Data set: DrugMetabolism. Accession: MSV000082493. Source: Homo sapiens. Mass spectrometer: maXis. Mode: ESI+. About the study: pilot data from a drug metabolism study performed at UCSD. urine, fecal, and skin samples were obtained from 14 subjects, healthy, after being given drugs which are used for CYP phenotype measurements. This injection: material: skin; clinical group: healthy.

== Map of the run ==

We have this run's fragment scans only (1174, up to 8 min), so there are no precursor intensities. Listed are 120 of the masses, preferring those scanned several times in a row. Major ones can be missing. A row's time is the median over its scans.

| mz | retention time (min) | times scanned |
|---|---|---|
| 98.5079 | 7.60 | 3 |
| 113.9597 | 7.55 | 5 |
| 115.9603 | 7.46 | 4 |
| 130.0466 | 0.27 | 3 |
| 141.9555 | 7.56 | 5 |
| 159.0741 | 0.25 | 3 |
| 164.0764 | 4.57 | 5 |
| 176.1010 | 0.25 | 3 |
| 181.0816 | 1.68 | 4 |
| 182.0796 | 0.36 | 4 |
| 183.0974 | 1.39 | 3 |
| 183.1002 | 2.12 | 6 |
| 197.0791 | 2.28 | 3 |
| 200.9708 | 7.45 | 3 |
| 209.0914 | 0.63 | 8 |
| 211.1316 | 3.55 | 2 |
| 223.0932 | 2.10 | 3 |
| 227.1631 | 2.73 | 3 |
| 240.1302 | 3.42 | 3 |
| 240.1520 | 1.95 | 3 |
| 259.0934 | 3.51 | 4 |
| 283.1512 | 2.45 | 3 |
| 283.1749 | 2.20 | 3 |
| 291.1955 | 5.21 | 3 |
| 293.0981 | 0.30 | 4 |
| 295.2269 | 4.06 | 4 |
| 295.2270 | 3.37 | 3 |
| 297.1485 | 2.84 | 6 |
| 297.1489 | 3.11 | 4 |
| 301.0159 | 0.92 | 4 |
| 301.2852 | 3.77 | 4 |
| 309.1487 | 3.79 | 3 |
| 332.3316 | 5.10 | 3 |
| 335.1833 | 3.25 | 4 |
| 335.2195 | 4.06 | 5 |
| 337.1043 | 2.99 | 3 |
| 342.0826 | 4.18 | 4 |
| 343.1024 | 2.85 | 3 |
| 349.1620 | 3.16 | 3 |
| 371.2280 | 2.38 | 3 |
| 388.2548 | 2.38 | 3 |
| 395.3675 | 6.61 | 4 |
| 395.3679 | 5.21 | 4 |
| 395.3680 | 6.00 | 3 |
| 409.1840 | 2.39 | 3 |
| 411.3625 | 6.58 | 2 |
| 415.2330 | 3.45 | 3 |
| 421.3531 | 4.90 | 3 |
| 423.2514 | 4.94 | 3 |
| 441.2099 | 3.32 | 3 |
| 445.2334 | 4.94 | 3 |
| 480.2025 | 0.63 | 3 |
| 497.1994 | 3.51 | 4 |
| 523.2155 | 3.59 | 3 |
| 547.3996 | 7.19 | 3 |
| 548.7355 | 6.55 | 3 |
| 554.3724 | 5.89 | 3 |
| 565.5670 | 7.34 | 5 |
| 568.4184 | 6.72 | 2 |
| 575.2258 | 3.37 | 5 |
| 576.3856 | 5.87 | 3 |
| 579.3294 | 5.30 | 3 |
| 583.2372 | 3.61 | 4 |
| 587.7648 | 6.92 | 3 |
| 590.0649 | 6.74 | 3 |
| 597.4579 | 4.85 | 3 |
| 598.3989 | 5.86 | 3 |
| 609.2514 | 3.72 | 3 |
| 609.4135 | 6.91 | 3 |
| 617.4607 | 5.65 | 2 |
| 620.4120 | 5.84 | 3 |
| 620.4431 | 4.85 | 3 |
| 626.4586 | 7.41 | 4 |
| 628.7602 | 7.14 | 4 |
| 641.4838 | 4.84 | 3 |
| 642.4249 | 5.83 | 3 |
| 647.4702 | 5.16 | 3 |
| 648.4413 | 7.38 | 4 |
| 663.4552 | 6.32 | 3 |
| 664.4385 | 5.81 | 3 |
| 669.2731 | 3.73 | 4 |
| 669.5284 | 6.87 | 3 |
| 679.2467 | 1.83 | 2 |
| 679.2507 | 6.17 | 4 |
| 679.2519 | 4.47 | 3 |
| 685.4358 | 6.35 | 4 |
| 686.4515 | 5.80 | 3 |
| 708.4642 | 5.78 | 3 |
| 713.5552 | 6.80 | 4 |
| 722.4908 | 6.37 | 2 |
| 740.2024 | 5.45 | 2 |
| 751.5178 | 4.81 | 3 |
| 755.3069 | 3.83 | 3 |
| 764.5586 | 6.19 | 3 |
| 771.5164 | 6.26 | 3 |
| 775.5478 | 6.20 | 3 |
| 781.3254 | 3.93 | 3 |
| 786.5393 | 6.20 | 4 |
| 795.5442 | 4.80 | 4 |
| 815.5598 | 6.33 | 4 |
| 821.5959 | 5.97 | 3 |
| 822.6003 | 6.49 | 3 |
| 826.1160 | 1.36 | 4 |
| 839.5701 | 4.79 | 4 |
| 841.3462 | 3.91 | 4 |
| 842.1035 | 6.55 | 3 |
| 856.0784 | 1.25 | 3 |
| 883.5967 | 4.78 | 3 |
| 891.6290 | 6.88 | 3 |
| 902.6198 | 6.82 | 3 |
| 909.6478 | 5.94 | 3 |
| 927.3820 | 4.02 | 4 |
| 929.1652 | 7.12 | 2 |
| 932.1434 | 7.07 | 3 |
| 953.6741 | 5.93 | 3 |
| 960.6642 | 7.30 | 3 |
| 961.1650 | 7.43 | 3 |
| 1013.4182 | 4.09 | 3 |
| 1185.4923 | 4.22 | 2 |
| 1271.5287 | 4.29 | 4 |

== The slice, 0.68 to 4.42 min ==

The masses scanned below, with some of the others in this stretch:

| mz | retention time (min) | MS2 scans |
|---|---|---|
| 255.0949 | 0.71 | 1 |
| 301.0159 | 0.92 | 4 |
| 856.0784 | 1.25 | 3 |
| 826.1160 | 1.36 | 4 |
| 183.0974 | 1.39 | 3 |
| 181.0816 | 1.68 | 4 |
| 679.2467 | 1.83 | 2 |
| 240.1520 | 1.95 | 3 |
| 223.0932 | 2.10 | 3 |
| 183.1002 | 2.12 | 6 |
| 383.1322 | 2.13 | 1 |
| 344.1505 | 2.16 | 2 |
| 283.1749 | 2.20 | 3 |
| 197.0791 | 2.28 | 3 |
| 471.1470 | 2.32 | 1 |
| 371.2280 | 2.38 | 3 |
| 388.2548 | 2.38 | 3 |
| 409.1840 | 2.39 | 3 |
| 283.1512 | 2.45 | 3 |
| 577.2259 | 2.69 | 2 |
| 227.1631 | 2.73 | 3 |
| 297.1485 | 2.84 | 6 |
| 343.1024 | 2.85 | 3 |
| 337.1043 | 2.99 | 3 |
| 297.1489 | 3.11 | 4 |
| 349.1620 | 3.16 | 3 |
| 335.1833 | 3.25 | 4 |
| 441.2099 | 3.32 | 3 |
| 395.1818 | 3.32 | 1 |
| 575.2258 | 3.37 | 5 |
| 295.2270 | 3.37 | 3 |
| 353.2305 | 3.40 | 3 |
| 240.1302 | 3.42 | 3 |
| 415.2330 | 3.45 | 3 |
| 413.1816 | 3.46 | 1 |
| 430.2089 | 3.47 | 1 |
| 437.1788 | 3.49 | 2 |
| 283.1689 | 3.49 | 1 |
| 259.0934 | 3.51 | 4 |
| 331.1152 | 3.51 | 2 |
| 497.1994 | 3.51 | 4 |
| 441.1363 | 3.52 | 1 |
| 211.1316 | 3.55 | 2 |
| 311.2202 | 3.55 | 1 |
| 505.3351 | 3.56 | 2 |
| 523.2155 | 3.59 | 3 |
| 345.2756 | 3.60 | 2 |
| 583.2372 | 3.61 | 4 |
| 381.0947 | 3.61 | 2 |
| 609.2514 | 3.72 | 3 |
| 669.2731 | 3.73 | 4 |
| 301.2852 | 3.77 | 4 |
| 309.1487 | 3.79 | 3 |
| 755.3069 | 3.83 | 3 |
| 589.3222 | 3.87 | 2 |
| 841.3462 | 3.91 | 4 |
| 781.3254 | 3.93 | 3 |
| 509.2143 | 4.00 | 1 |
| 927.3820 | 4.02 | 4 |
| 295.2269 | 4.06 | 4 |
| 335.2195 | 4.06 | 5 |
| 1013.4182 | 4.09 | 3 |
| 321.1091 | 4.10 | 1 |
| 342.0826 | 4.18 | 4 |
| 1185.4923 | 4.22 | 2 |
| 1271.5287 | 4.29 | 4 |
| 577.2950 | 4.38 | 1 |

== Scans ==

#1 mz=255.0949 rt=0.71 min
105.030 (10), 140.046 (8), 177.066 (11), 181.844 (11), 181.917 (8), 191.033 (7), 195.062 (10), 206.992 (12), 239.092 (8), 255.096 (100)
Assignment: Ion formula probably C9H16N2NaO5+. Another ion of the same compound would help confirm this.

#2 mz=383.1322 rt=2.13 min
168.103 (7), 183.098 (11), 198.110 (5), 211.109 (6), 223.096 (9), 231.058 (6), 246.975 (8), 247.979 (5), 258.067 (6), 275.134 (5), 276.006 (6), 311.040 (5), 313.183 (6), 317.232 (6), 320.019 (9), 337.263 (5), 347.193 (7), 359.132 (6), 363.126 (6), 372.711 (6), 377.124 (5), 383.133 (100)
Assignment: Ion formula probably C16H24NaO9+. Another ion of the same compound would help confirm this.

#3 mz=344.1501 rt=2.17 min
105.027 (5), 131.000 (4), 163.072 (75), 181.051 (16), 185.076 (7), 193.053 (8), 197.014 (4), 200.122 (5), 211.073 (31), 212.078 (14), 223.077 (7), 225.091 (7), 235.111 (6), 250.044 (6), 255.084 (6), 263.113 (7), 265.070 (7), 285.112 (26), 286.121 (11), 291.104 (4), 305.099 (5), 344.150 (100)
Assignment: Likely formula C19H21NO5 ([M+H]+, ion C19H22NO5+). A better scan would help confirm this.
Peaks:
  344.150 precursor
  285.112 C17H17O4+
  235.111 C17H15O+
  225.091 C15H13O2+
  223.077 C15H11O2+
  211.073 C14H11O2+

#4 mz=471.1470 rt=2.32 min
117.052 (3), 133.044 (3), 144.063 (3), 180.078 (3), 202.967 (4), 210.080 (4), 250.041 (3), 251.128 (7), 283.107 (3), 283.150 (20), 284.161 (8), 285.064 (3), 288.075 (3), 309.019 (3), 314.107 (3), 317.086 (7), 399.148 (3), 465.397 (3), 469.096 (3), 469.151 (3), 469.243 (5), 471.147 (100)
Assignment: Not annotated.

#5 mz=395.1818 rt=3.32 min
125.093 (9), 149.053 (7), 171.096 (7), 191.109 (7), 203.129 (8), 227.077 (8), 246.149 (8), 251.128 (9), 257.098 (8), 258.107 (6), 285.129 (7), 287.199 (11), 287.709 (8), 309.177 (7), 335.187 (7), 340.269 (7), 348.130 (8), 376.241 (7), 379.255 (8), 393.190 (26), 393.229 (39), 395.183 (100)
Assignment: Ion formula probably C22H28NaO5+. Another ion of the same compound would help confirm this.

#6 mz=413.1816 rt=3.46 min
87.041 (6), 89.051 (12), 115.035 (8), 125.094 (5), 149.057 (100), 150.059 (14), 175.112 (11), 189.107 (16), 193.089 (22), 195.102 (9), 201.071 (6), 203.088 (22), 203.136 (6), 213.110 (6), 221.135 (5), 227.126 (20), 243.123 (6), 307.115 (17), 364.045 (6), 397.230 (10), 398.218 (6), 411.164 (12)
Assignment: Ion formula probably C20H29O9+. A better scan would help confirm this. Some main peaks are unassigned, so the spectrum may be mixed.

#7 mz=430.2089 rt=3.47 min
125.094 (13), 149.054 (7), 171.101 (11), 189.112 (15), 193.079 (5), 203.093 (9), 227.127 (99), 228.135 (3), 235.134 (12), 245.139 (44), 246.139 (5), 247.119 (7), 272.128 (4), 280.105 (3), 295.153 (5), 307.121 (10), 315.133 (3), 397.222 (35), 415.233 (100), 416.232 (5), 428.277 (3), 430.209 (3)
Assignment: Ion formula probably C20H32NO9+. Another ion of the same compound would help confirm this.
Peaks:
  430.209 precursor
  295.153 C16H23O5+
  245.139 C12H21O5+
  227.127 C12H19O4+
  189.112 C9H17O4+
  171.101 C9H15O3+
  125.094 C8H13O+

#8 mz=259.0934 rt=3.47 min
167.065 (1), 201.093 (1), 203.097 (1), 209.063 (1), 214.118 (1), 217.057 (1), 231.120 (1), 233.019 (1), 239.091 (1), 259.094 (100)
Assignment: Ion formula probably C13H16NaO4+. A better scan would help confirm this.

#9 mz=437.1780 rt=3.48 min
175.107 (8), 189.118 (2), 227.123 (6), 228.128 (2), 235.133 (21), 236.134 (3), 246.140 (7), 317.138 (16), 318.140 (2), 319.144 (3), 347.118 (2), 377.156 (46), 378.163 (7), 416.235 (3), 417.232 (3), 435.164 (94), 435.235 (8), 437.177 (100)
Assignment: Likely formula C20H30O9 ([M+Na]+, ion C20H30NaO9+).

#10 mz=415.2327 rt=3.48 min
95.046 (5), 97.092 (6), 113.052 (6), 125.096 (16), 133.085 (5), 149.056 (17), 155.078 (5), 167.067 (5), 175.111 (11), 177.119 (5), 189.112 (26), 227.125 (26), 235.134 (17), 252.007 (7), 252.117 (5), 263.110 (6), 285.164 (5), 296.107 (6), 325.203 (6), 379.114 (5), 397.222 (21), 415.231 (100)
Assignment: Composition C21H35O8+; not identified further. Another ion of the same compound would help confirm this.

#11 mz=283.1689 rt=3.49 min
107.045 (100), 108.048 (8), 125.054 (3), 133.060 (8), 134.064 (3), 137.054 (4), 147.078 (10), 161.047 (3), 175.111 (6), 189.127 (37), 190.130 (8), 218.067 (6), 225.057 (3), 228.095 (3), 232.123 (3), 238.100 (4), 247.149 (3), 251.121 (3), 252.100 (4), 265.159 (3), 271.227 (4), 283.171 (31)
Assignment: Ion formula probably C19H23O2+. A better scan would help confirm this. Some main peaks are unassigned, so the spectrum may be mixed.

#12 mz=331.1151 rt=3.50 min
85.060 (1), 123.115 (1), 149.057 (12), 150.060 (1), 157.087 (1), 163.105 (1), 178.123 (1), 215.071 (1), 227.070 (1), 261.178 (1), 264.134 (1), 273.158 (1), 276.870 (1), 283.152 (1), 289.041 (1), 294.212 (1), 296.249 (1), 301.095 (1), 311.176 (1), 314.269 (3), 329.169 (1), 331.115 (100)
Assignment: Composition C18H19O6+; not identified further. A better scan would help confirm this.

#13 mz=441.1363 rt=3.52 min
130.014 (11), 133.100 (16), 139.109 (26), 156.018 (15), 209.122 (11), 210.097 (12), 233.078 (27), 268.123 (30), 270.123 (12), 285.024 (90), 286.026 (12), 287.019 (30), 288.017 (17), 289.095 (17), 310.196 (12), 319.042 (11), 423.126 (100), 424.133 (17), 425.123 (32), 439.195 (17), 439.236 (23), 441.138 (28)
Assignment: Precursor loses H2O to 423.126.

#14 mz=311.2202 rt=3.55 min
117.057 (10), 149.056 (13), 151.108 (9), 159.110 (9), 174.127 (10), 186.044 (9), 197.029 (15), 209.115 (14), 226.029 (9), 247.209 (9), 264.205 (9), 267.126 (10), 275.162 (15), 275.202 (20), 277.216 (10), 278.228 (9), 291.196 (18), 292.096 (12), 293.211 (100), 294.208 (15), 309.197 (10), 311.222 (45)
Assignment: Ion formula probably C18H31O4+.
Peaks:
  311.222 precursor
  293.211 C18H29O3+
  275.202 C18H27O2+
  209.115 C12H17O3+

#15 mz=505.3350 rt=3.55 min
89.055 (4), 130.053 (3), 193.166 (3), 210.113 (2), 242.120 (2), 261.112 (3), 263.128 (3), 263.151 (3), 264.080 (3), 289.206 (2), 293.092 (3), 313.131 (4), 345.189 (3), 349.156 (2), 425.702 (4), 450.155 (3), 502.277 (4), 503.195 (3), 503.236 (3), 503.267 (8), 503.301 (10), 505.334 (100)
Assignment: Composition C24H50NaO9+; not identified further. Another ion of the same compound would help confirm this.

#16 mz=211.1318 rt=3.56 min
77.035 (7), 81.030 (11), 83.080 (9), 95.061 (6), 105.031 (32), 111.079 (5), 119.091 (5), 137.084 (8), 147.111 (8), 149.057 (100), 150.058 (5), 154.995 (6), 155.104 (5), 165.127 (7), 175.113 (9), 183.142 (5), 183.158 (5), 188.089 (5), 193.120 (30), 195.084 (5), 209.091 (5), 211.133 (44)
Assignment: Composition C12H19O3+; not identified further. A better scan would help confirm this. Some main peaks are unassigned, so the spectrum may be mixed.

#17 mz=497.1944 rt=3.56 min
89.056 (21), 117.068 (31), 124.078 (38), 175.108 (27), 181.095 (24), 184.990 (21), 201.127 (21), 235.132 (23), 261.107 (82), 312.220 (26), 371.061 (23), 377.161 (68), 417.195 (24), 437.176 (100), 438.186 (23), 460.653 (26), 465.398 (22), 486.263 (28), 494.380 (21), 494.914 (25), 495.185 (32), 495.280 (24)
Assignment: Ion formula probably C22H34NaO11+. A better scan would help confirm this.
Peaks:
  437.176 C20H30NaO9+
  377.161 C20H25O7+
  261.107 C13H18NaO4+
  201.127 C14H17O+
  175.108 C10H16NaO+

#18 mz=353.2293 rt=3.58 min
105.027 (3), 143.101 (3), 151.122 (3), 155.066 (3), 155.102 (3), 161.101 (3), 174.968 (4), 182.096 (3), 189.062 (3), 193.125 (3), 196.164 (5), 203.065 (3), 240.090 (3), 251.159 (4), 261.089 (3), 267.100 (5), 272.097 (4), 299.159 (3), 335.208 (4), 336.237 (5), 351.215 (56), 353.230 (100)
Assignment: Ion formula probably C20H33O5+. Another ion of the same compound would help confirm this.

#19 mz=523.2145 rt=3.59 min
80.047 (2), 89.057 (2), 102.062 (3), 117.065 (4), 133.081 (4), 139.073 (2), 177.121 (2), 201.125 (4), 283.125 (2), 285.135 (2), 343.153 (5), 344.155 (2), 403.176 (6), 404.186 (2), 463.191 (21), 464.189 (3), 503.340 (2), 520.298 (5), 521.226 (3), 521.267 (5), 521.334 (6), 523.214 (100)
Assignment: Ion formula probably C24H36NaO11+. A better scan would help confirm this.
Peaks:
  523.214 precursor
  463.191 C22H32NaO9+
  403.176 C22H27O7+
  343.153 C18H24NaO5+
  139.073 C6H12NaO2+

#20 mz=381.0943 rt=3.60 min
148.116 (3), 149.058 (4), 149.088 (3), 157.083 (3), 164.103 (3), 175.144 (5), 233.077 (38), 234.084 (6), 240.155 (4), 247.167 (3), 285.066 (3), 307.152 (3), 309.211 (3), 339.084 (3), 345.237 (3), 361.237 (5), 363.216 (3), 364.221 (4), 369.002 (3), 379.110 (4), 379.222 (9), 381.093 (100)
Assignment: Ion formula probably C19H18NaO7+.
Peaks:
  381.093 precursor
  233.077 C11H14NaO4+

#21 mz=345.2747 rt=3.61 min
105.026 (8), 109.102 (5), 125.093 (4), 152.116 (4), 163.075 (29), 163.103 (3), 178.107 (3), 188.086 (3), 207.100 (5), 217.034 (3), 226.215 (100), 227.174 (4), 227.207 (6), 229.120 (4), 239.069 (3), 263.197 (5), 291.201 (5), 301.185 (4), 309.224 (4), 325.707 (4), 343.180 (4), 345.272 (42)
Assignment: Ion formula probably C18H37N2O4+. A better scan would help confirm this.
Structure candidates for C18H36N2O4 [M+H]+, most likely first:
  CCCCCCCCCCCC(=O)NCCN(CCO)CC(=O)O, p=30%
  other, p=70%
Peaks:
  345.272 precursor
  226.215 C14H28NO+
  163.075 C10H11O2+
  109.102 C8H13+

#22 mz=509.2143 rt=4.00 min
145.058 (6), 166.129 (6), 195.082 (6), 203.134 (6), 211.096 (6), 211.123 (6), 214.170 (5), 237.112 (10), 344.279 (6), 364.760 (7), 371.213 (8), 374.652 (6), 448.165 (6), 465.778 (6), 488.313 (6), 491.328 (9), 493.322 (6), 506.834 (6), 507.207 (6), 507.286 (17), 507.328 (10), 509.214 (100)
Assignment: No annotation.

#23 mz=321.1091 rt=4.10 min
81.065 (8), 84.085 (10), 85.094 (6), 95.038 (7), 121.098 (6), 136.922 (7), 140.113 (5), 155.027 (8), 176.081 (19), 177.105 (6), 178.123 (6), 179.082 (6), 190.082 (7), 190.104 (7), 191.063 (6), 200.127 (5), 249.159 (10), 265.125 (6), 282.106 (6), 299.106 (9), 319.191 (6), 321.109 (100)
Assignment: Ion formula probably C15H17N2O6+. This spectrum alone may not be enough to confirm it.

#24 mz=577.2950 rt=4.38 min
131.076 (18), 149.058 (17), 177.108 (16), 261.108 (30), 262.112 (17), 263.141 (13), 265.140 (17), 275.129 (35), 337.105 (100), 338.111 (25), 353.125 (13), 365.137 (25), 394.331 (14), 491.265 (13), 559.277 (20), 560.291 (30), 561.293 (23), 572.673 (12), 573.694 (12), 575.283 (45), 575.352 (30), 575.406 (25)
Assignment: Ion formula probably C38H41O5+. Another ion of the same compound would help confirm this.

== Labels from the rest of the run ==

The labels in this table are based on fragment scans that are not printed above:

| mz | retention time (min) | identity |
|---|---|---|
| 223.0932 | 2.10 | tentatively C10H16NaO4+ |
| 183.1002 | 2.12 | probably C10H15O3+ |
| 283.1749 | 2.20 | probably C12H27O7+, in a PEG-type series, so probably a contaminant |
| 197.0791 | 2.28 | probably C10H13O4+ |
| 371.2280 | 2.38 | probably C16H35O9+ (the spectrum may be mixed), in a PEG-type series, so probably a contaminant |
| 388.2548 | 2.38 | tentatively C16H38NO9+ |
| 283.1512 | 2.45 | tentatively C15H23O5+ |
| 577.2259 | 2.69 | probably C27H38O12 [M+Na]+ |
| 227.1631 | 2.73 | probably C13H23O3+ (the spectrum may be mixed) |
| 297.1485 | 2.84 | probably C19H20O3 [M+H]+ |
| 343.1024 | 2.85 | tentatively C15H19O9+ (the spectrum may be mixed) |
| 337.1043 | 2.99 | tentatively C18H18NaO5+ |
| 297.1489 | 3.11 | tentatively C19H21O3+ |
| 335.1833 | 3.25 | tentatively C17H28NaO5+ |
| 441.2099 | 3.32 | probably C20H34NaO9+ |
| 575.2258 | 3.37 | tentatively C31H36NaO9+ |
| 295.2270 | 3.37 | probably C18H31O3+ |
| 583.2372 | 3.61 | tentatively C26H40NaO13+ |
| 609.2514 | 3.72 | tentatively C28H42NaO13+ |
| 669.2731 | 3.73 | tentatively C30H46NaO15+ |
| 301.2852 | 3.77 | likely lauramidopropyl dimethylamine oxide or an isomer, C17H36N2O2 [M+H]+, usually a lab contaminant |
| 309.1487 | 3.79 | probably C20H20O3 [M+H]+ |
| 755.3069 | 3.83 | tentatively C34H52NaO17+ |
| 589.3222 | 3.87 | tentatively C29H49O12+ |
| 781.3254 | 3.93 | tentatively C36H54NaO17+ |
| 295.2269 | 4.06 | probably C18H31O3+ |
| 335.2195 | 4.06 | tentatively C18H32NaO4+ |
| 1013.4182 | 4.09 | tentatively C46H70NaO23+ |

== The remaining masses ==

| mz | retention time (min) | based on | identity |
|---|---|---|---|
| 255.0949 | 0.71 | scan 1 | tentatively C9H16N2NaO5+ |
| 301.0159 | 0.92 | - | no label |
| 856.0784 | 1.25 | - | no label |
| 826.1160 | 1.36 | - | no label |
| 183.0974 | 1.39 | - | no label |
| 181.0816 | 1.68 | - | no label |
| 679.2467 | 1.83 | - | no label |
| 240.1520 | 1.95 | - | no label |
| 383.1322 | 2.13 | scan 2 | tentatively C16H24NaO9+ |
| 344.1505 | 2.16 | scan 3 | probably C19H21NO5 [M+H]+ |
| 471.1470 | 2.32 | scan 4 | no label |
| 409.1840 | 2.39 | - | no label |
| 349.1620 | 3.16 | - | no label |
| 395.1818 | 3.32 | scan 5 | tentatively C22H28NaO5+ |
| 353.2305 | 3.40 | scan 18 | tentatively C20H33O5+ |
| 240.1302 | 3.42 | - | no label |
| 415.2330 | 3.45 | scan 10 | probably C21H35O8+ |
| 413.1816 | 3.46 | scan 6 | tentatively C20H29O9+ (the spectrum may be mixed) |
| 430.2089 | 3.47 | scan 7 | tentatively C20H32NO9+ |
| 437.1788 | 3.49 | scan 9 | probably C20H30O9 [M+Na]+ |
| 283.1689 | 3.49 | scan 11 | tentatively C19H23O2+ (the spectrum may be mixed) |
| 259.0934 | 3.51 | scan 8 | tentatively C13H16NaO4+ |
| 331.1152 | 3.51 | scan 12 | probably C18H19O6+ |
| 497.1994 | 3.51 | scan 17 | tentatively C22H34NaO11+ |
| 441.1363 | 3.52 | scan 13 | no label |
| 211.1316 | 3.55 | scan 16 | probably C12H19O3+ (the spectrum may be mixed) |
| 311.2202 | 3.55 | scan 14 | tentatively C18H31O4+ |
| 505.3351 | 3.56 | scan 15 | probably C24H50NaO9+ |
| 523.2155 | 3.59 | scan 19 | tentatively C24H36NaO11+ |
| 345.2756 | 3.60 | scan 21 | tentatively C18H37N2O4+ |
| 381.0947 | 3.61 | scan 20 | tentatively C19H18NaO7+ |
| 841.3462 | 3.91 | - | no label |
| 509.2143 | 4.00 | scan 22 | no label |
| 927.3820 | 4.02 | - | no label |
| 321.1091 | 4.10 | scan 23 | tentatively C15H17N2O6+ |
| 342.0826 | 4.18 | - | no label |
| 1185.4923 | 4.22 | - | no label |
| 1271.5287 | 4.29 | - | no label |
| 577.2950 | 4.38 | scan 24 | tentatively C38H41O5+ |